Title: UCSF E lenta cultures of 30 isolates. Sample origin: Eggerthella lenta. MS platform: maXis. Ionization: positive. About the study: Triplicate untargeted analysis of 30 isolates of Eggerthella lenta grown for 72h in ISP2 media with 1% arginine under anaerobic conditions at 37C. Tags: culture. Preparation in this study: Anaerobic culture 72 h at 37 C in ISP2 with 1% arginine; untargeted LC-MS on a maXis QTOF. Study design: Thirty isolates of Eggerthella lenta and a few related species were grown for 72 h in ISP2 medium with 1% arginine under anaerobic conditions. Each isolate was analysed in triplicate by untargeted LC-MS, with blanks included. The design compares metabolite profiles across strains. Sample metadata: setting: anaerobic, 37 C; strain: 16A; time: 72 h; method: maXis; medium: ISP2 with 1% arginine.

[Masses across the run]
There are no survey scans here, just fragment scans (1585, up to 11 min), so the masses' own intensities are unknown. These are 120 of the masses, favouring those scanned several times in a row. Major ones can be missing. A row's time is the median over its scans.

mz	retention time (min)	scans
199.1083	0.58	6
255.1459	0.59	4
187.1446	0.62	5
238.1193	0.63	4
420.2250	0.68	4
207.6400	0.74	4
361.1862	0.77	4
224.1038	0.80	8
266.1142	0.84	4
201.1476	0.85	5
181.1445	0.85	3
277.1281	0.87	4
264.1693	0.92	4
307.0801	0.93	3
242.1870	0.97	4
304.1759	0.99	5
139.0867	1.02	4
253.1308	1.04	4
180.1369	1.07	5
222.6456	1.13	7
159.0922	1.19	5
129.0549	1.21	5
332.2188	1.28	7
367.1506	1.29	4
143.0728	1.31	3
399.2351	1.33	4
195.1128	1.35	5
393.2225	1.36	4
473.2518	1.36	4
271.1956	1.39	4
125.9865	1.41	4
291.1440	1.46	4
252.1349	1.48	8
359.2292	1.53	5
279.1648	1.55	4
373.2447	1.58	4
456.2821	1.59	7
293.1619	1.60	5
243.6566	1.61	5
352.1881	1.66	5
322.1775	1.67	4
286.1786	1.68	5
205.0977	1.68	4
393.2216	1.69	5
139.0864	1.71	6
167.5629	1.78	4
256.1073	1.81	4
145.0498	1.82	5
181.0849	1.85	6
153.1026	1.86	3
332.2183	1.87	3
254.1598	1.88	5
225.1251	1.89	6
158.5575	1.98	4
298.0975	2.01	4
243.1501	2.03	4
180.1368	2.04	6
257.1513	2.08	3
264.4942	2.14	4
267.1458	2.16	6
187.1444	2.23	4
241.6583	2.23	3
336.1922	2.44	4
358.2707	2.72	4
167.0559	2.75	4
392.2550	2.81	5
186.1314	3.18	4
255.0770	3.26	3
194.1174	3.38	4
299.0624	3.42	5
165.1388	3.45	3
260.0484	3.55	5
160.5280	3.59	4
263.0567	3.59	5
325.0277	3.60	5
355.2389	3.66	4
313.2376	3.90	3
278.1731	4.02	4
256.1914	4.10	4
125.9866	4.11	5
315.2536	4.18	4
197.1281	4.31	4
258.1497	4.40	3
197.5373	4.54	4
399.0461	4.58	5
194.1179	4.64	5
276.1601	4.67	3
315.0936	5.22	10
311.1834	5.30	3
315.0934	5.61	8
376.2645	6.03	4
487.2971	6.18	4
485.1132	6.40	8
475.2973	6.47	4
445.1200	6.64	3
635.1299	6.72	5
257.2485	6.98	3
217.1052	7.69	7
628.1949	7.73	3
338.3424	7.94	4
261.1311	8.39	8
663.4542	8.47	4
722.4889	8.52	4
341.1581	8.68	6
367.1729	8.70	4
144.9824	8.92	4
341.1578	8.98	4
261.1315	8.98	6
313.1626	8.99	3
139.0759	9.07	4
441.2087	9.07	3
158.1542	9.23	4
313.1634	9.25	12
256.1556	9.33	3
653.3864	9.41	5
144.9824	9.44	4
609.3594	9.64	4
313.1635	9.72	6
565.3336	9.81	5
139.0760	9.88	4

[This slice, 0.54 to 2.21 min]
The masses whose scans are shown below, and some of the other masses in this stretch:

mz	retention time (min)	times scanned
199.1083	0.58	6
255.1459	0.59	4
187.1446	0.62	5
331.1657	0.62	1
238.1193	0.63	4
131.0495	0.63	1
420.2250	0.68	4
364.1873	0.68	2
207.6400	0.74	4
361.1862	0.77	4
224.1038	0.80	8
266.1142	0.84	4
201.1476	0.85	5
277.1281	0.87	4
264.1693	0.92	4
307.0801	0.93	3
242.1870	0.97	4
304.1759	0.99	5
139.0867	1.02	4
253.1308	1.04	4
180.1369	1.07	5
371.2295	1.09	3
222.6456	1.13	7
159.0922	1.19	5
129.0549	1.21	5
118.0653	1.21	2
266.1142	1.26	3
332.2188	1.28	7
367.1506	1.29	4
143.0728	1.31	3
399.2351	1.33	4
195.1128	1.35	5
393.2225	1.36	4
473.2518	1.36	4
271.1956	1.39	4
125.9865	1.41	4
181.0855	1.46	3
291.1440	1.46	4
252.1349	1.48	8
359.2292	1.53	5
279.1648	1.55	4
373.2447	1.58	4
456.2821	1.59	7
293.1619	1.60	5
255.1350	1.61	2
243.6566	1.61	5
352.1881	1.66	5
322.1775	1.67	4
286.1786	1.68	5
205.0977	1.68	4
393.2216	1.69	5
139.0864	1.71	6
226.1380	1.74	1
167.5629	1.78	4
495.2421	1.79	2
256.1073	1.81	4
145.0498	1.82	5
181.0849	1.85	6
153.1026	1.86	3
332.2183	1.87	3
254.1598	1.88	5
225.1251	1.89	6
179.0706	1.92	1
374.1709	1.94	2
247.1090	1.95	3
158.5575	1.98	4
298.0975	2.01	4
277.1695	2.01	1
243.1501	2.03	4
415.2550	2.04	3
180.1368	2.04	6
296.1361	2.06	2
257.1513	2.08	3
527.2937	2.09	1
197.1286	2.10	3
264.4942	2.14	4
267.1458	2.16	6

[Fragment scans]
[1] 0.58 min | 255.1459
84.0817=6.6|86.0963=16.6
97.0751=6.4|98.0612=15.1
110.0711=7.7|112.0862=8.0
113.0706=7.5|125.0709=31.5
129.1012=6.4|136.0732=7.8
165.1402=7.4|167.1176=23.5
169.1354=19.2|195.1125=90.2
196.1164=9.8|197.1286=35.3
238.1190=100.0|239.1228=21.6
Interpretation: Ion formula probably C11H19N4O3+. (p = 0.58).
Annotated peaks: 84.0817 C5H10N+; 86.0963 C5H12N+; 98.0612 C5H8NO+; 110.0711 C5H8N3+; 112.0862 C5H10N3+; 113.0706 C5H9N2O+; 125.0709 C6H9N2O+; 167.1176 C9H15N2O+; 195.1125 C10H15N2O2+; 197.1286 C10H17N2O2+; 238.1190 C11H16N3O3+

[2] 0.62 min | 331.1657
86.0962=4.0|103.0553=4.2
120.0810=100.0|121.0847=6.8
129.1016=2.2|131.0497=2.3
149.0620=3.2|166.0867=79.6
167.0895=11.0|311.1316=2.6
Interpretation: Composition C18H23N2O4+; not identified further. (p = 1.00). Class: Carboxylic acids and derivatives.
Annotated peaks: 86.0962 C5H12N+; 103.0553 C8H7+; 120.0810 C8H10N+; 166.0867 C9H12NO2+

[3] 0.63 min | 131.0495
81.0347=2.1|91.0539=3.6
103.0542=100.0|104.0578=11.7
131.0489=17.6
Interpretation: Composition C9H7O+; not identified further. (p = 1.00).
Annotated peaks: 103.0542 C8H7+; 131.0489 C9H7O+ (precursor)

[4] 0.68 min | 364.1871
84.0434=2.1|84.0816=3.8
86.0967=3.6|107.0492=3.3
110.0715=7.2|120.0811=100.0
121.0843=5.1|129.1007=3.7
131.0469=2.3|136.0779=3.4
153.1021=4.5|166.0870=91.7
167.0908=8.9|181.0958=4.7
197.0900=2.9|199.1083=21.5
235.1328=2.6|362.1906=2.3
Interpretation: Likely formula C18H25N3O5 ([M+H]+, ion C18H26N3O5+). (p = 0.95).
Annotated peaks: 110.0715 C5H8N3+; 120.0811 C8H10N+; 153.1021 C8H13N2O+; 166.0870 C9H12NO2+; 199.1083 C9H15N2O3+

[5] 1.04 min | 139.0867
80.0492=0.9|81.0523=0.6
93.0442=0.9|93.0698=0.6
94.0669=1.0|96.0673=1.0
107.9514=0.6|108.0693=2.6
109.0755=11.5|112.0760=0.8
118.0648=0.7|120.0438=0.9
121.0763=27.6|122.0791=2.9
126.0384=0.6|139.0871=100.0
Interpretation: Likely formula C7H10N2O ([M+H]+, ion C7H11N2O+). (p = 0.92).
Structure candidates for C7H10N2O [M+H]+, most likely first: 2-(3-methylpyrazin-2-yl)ethanol, Cc1nccnc1CCO, p=0.30; 2-(6-methylpyrazin-2-yl)ethanol, Cc1cncc(CCO)n1, p=0.21; 2-(5-methylpyrazin-2-yl)ethanol, Cc1cnc(CCO)cn1, p=0.05; 3-(2-methyl-1H-imidazol-5-yl)prop-2-en-1-ol, Cc1ncc(C=CCO)[nH]1, p=0.03; none of these, p=0.41
Annotated peaks: 109.0755 C6H9N2+; 121.0763 C7H9N2+; 139.0871 C7H11N2O+ (precursor)

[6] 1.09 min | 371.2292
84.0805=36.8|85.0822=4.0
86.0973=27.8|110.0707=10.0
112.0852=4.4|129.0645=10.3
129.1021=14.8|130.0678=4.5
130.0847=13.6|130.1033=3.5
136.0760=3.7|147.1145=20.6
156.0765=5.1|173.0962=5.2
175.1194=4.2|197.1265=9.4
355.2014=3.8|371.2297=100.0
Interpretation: Composition C17H31N4O5+; not identified further. (p = 1.00). Class: Polypeptides.
Structure candidates, most likely first: Pyroglutamylisoleucyllysine, CCC(C)C(NC(=O)C1CCC(=O)N1)C(=O)NC(CCCCN)C(=O)O as [M+H]+, p=0.20; PyroGlu-Leu-Lys, CC(C)CC(NC(=O)C1CCC(=O)N1)C(=O)NC(CCCCN)C(=O)O as [M+H]+, p=0.07; glutamylisoleucyllysine, CCC(C)C(NC(=O)C(N)CCC(=O)O)C(=O)NC(CCCCN)C(=O)O as [M+H-H2O]+, p=0.04; glutamylleucyllysine, CC(C)CC(NC(=O)C(N)CCC(=O)O)C(=O)NC(CCCCN)C(=O)O as [M+H-H2O]+, p=0.04; none of these, p=0.65
Annotated peaks: 84.0805 C5H10N+; 86.0973 C5H12N+; 110.0707 C5H8N3+; 129.1021 C6H13N2O+; 136.0760 C8H10NO+; 156.0765 C6H10N3O2+; 173.0962 C12H13O+; 175.1194 C6H15N4O2+; 371.2297 C17H31N4O5+ (precursor)

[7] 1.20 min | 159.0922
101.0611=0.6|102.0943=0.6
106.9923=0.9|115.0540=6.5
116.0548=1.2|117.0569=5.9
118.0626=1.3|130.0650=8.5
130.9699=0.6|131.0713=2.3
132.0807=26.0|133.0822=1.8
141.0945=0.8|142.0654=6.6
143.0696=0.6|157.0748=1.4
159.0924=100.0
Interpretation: Likely formula C10H10N2 ([M+H]+, ion C10H11N2+). (p = 0.92). Class: Indoles and derivatives.
Structure candidates for C10H10N2 [M+H]+, most likely first: 1,2,3,4-tetrahydropyrrolo[2,3-b]indole, c1ccc2c3c([nH]c2c1)NCC3, p=0.39; 3-(aziridin-2-yl)-1H-indole, c1ccc2c(C3CN3)c[nH]c2c1, p=0.10; 2-(1H-indol-3-yl)ethanimine, N=CCc1c[nH]c2ccccc12, p=0.06; none of these, p=0.45
Annotated peaks: 115.0540 C9H7+; 117.0569 C8H7N+•; 130.0650 C9H8N+; 132.0807 C9H10N+; 142.0654 C10H8N+; 159.0924 C10H11N2+ (precursor)

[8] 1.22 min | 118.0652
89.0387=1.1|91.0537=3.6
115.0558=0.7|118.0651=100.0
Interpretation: Composition C8H8N+; not identified further. (p = 1.00).
Annotated peaks: 89.0387 C7H5+; 91.0537 C7H7+; 118.0651 C8H8N+ (precursor)

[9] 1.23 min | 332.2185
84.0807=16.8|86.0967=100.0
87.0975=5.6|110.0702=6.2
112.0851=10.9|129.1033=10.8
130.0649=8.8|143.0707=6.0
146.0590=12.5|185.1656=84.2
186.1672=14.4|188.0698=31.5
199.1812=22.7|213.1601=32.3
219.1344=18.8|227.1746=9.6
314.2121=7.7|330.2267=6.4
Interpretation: Likely formula C15H29N3O5 ([M+H]+, ion C15H30N3O5+). (p = 0.95). Class: Polypeptides.
Structure candidates for C15H29N3O5 [M+H]+, most likely first: Ile-Val-Thr, CCC(C)C(N)C(=O)NC(C(=O)NC(C(=O)O)C(C)O)C(C)C, p=0.26; Leu-Val-Thr, CC(C)CC(N)C(=O)NC(C(=O)NC(C(=O)O)C(C)O)C(C)C, p=0.21; none of these, p=0.53
Annotated peaks: 84.0807 C5H10N+; 86.0967 C5H12N+; 129.1033 C6H13N2O+; 130.0649 C9H8N+; 143.0707 C7H11O3+; 185.1656 C10H21N2O+; 199.1812 C11H23N2O+; 213.1601 C11H21N2O2+; 219.1344 C9H19N2O4+; 227.1746 C12H23N2O2+

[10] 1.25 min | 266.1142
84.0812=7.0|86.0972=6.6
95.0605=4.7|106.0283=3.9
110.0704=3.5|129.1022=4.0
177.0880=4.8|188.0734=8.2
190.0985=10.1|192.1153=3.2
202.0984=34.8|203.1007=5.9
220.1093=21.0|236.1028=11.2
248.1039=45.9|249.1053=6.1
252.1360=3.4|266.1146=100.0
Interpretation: Likely formula C12H15N3O4 ([M+H]+, ion C12H16N3O4+). (p = 0.88).
Annotated peaks: 84.0812 C5H10N+; 86.0972 C5H12N+; 95.0605 C5H7N2+; 106.0283 C6H4NO+; 129.1022 C6H13N2O+; 177.0880 C6H13N2O4+; 190.0985 C10H12N3O+; 202.0984 C11H12N3O+; 220.1093 C11H14N3O2+; 236.1028 C11H14N3O3+; 248.1039 C12H14N3O3+; 266.1146 C12H16N3O4+ (precursor)

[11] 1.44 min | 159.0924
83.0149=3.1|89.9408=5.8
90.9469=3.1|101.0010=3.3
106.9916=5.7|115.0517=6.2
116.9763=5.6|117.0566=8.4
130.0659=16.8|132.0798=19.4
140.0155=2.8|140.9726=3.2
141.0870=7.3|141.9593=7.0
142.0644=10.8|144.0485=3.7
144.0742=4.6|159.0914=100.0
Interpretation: Ion formula probably C10H11N2+.

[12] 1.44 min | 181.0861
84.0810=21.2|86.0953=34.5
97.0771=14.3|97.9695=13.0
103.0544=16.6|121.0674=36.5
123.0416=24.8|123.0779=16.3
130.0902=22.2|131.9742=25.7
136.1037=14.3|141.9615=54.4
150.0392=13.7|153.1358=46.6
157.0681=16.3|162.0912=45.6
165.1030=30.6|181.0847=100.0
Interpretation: Low-mass fragments fit 103.0544 C8H7+.

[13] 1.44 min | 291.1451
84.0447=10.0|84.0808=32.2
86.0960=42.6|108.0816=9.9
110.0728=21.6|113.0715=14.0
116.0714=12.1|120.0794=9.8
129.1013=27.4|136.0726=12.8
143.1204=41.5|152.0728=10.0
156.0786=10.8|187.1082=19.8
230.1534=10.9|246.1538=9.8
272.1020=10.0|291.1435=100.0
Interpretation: Low-mass fragments fit 116.0714 C5H10NO2+, 113.0715 C5H9N2O+, 108.0816 C7H10N+, 86.0960 C5H12N+, 84.0808 C5H10N+, 84.0447 C4H6NO+. Often a marker: 86.0960 (leucine or isoleucine immonium), 84.0808 (lysine or pipecolate immonium), 84.0447 (glutamate or glutamine fragment); isomers are possible.

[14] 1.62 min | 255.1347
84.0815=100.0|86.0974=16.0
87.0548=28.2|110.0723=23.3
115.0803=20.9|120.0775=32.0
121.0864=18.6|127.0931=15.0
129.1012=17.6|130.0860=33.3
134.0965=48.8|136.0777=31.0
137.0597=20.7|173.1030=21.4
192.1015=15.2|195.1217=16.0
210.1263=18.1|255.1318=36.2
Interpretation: Ion formula probably C12H19N2O4+. (p = 0.77). Class: Carboxylic acids and derivatives.
Annotated peaks: 84.0815 C5H10N+; 86.0974 C5H12N+; 87.0548 C3H7N2O+; 121.0864 C5H13O3+; 130.0860 C6H12NO2+; 134.0965 C9H12N+; 137.0597 C8H9O2+; 192.1015 C11H14NO2+; 255.1318 C12H19N2O4+ (precursor)

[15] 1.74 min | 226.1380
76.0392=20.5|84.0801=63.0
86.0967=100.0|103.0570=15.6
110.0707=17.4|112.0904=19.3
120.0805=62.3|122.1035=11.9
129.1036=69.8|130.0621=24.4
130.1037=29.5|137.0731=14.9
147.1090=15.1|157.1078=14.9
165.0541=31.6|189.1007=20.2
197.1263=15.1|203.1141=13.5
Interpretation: Low-mass fragments fit 120.0805 C8H10N+, 110.0707 C5H8N3+, 86.0967 C5H12N+, 84.0801 C5H10N+, 76.0392 C2H6NO2+. Often a marker: 120.0805 (phenylalanine immonium), 110.0707 (histidine immonium), 86.0967 (leucine or isoleucine immonium); isomers are possible.

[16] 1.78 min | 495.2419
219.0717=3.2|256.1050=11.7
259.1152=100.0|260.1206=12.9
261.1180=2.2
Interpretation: Ion formula probably C20H40NaO12+. This ion alone may not settle the call. (p = 0.63).
Annotated peaks: 259.1152 C10H20NaO6+

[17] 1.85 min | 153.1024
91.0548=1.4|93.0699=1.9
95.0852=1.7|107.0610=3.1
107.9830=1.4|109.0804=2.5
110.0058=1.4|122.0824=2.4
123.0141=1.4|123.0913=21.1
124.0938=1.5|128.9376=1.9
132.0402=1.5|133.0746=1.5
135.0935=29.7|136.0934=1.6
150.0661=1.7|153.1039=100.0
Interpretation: Ion formula probably C8H13N2O+. A better scan would help confirm this.

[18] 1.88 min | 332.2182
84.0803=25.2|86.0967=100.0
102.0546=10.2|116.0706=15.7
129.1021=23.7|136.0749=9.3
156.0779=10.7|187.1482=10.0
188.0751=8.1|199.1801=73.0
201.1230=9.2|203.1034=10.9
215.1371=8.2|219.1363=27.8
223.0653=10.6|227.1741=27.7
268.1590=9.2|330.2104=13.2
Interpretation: Likely formula C15H29N3O5 ([M+H]+, ion C15H30N3O5+). (p = 0.94).
Annotated peaks: 84.0803 C5H10N+; 86.0967 C5H12N+; 102.0546 C4H8NO2+; 116.0706 C5H10NO2+; 129.1021 C6H13N2O+; 156.0779 C6H10N3O2+; 187.1482 C14H19+; 199.1801 C11H23N2O+; 201.1230 C9H17N2O3+; 203.1034 C8H15N2O4+; 219.1363 C12H17N3O+•

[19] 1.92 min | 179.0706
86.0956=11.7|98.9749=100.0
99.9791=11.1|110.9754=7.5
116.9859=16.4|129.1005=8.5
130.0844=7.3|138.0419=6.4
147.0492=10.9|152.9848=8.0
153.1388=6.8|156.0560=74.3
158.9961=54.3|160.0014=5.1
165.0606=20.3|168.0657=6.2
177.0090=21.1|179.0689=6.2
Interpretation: No annotation.

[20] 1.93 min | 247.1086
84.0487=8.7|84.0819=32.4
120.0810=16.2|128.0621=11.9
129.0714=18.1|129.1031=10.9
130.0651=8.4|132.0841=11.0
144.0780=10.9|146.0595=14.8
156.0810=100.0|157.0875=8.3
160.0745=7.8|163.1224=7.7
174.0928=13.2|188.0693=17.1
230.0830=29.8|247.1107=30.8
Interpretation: Likely formula C13H14N2O3 ([M+H]+, ion C13H15N2O3+). (p = 0.92).
Structure candidates for C13H14N2O3 [M+H]+, most likely first: O=C(O)C1Cc2c([nH]c3ccccc23)C(CO)N1, p=0.50; O=C(O)C1Cc2c([nH]c3ccccc23)CN1CO, p=0.04; N-Acetyltryptophan, CC(=O)NC(Cc1c[nH]c2ccccc12)C(=O)O, p=0.03; none of these, p=0.43
Annotated peaks: 84.0819 C5H10N+; 120.0810 C8H10N+; 128.0621 C10H8+•; 130.0651 C9H8N+; 146.0595 C9H8NO+; 156.0810 C11H10N+; 163.1224 C10H15N2+; 174.0928 C11H12NO+; 230.0830 C13H12NO3+; 247.1107 C13H15N2O3+ (precursor)

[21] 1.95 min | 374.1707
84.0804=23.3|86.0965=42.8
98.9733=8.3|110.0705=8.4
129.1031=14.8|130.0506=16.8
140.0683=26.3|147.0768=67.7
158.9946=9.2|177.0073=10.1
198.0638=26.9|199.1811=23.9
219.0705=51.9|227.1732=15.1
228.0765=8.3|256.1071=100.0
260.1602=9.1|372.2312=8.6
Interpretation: Ion formula probably C17H25N3NaO5+. This ion alone may not settle the call. (p = 0.79).
Annotated peaks: 84.0804 C5H10N+; 86.0965 C5H12N+; 129.1031 C6H13N2O+; 130.0506 C5H8NO3+; 140.0683 C5H11NNaO2+; 147.0768 C5H11N2O3+; 198.0638 C9H9N3NaO+; 199.1811 C11H23N2O+

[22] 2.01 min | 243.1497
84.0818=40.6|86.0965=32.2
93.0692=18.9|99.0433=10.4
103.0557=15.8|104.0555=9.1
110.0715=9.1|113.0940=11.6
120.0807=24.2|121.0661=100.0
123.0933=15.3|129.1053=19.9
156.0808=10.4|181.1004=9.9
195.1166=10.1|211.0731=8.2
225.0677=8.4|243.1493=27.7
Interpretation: Likely formula C15H18N2O ([M+H]+, ion C15H19N2O+). (p = 0.75).
Annotated peaks: 84.0818 C5H10N+; 86.0965 C5H12N+; 93.0692 C7H9+; 120.0807 C8H10N+; 121.0661 C8H9O+; 156.0808 C11H10N+; 181.1004 C14H13+; 243.1493 C15H19N2O+ (precursor)

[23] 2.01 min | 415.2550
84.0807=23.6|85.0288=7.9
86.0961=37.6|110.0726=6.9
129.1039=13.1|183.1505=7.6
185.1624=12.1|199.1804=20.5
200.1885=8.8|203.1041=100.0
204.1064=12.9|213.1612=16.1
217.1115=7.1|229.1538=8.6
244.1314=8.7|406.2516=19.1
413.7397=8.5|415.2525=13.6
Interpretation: Ion formula probably C19H35N4O6+. A better scan would help confirm this. (p = 0.79).
Annotated peaks: 84.0807 C5H10N+; 85.0288 C4H5O2+; 86.0961 C5H12N+; 183.1505 C10H19N2O+; 199.1804 C11H23N2O+; 203.1041 C8H15N2O4+; 213.1612 C11H21N2O2+; 229.1538 C11H21N2O3+; 415.2525 C19H35N4O6+ (precursor)

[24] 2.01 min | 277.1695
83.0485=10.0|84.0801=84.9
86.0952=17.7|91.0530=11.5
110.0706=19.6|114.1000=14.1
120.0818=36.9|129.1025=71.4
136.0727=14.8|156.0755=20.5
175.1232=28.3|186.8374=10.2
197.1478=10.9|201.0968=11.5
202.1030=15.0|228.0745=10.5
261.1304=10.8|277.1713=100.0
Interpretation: Low-mass fragments fit 120.0818 C8H10N+, 84.0801 C5H10N+. Often a marker: 120.0818 (phenylalanine immonium), 84.0801 (lysine or pipecolate immonium); isomers are possible.

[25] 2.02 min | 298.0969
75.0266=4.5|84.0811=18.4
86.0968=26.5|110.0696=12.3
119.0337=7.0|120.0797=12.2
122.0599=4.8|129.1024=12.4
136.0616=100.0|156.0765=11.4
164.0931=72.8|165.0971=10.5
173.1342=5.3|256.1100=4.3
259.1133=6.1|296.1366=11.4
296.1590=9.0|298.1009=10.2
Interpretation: Tentatively 5'-methylthioadenosine, CSCC1OC(n2cnc3c(N)ncnc32)C(O)C1O or a related isomer (C11H15N5O3S, [M+H]+). (p = 0.58).
Annotated peaks: 75.0266 C3H7S+; 84.0811 C5H10N+; 86.0968 C5H12N+; 122.0599 C7H8NO+; 129.1024 C6H13N2O+; 136.0616 C5H6N5+; 156.0765 C6H10N3O2+; 164.0931 C7H10N5+; 298.1009 C11H16N5O3S+ (precursor)

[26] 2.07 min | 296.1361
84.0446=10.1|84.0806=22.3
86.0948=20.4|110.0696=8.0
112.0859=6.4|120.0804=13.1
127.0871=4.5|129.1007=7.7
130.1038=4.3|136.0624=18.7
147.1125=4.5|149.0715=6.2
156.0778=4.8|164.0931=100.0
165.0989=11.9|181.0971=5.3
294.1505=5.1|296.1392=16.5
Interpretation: Tentatively N6,N6-Dimethyladenosine, CN(C)c1ncnc2c1ncn2C1OC(CO)C(O)C1O (C12H17N5O4, [M+H]+). (p = 0.62). Class: Purine nucleosides.
Structure candidates for C12H17N5O4 [M+H]+, most likely first: N6,N6-Dimethyladenosine, CN(C)c1ncnc2c1ncn2C1OC(CO)C(O)C1O, p=0.62; none of these, p=0.38
Annotated peaks: 84.0446 C4H6NO+; 84.0806 C5H10N+; 120.0804 C8H10N+; 127.0871 C6H11N2O+; 136.0624 C5H6N5+; 147.1125 C6H15N2O2+; 149.0715 C8H9N2O+; 156.0778 C6H10N3O2+; 164.0931 C7H10N5+; 181.0971 C9H13N2O2+; 296.1392 C12H18N5O4+ (precursor)

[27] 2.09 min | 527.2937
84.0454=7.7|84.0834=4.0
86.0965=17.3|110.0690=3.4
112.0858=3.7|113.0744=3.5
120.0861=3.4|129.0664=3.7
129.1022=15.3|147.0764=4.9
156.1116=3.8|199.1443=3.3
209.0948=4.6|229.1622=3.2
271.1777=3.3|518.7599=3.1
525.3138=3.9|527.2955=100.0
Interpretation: Low-mass fragments fit 147.0764 C5H11N2O3+, 86.0965 C5H12N+, 84.0454 C4H6NO+. Often a marker: 86.0965 (leucine or isoleucine immonium), 84.0454 (glutamate or glutamine fragment); isomers are possible.

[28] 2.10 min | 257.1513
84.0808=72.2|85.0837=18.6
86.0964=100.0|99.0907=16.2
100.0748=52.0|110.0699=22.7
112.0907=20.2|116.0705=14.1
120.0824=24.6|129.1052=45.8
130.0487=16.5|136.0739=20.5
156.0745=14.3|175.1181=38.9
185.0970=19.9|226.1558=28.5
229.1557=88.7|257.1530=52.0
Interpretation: Mass differences fit CO to 229.1557. Low-mass fragments fit 116.0705 C5H10NO2+, 86.0964 C5H12N+, 84.0808 C5H10N+. Often a marker: 86.0964 (leucine or isoleucine immonium), 84.0808 (lysine or pipecolate immonium); isomers are possible.

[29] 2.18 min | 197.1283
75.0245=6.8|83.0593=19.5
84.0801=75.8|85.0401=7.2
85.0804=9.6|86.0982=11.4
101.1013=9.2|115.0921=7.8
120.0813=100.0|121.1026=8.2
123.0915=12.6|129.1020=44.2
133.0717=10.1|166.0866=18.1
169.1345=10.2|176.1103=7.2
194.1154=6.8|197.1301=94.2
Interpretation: Composition C10H17N2O2+; not identified further. (p = 0.92).
Structure candidates for C10H16N2O2 [M+H]+, most likely first: N-(2-oxoazepan-3-yl)but-2-enamide, CC=CC(=O)NC1CCCCNC1=O, p=0.15; none of these, p=0.85
Annotated peaks: 84.0801 C5H10N+; 85.0401 C3H5N2O+; 120.0813 C8H10N+; 123.0915 C7H11N2+; 129.1020 C6H13N2O+; 166.0866 C9H12NO2+; 169.1345 C9H17N2O+; 197.1301 C10H17N2O2+ (precursor)

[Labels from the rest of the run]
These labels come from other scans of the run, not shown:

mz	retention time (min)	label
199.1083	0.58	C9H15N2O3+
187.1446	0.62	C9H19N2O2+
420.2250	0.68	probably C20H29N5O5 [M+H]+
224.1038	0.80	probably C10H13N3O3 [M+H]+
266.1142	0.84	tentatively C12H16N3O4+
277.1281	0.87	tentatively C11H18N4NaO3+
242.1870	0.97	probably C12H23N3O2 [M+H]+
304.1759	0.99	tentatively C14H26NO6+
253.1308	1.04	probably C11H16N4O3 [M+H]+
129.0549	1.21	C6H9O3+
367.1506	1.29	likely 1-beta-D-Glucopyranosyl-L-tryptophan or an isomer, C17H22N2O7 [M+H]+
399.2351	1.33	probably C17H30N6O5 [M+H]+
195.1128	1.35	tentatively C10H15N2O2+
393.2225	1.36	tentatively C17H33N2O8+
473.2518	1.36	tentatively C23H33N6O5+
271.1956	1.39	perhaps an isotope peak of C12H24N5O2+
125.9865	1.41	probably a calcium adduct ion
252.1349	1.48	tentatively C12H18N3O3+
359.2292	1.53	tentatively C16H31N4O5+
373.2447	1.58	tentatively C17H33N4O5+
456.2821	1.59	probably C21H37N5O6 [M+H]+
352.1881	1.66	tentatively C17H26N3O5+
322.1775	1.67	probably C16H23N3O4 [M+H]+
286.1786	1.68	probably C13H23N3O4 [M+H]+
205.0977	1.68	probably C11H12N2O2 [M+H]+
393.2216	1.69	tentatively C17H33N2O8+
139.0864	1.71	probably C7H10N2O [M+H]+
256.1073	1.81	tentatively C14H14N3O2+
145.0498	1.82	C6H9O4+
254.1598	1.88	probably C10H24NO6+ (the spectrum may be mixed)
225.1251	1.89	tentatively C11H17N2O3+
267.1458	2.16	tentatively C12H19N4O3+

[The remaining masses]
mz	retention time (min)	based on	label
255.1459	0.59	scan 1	tentatively C11H19N4O3+
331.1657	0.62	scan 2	C18H23N2O4+
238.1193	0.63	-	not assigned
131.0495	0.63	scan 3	C9H7O+
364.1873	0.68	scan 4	probably C18H25N3O5 [M+H]+
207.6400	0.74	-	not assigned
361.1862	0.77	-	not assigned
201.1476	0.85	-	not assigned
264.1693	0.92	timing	probably [M+Na]+ of the molecule that gives 242.1870 (C12H23N3O2)
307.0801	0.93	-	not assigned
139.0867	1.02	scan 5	probably C7H10N2O [M+H]+
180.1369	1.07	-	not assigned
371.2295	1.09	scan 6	C17H31N4O5+
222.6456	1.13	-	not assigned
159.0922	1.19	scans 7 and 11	probably C10H10N2 [M+H]+
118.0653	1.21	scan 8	C8H8N+
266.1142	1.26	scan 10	probably C12H15N3O4 [M+H]+
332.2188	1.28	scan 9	probably C15H29N3O5 [M+H]+
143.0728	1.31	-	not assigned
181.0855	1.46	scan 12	not assigned
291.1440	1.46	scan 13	not assigned
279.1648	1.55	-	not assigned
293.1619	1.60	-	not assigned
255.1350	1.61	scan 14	tentatively C12H19N2O4+
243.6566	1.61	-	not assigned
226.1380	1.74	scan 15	not assigned
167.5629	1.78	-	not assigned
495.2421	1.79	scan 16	tentatively C20H40NaO12+
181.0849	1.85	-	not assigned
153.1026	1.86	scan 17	tentatively C8H13N2O+
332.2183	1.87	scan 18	probably C15H29N3O5 [M+H]+
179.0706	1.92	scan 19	not assigned
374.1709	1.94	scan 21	tentatively C17H25N3NaO5+
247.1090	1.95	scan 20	probably C13H14N2O3 [M+H]+
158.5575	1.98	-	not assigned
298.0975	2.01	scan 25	tentatively 5'-methylthioadenosine or an isomer, C11H15N5O3S [M+H]+
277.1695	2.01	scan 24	not assigned
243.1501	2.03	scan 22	probably C15H18N2O [M+H]+
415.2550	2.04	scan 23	tentatively C19H35N4O6+
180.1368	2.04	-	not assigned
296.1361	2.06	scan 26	tentatively N6,N6-Dimethyladenosine, C12H17N5O4 [M+H]+
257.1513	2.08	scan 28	not assigned
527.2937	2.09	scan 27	not assigned
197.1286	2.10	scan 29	C10H17N2O2+
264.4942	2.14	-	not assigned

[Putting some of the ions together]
- At 0.97 min, 2 masses probably come from one molecule, C12H23N3O2: 242.1870 [M+H]+ and 264.1693 [M+Na]+.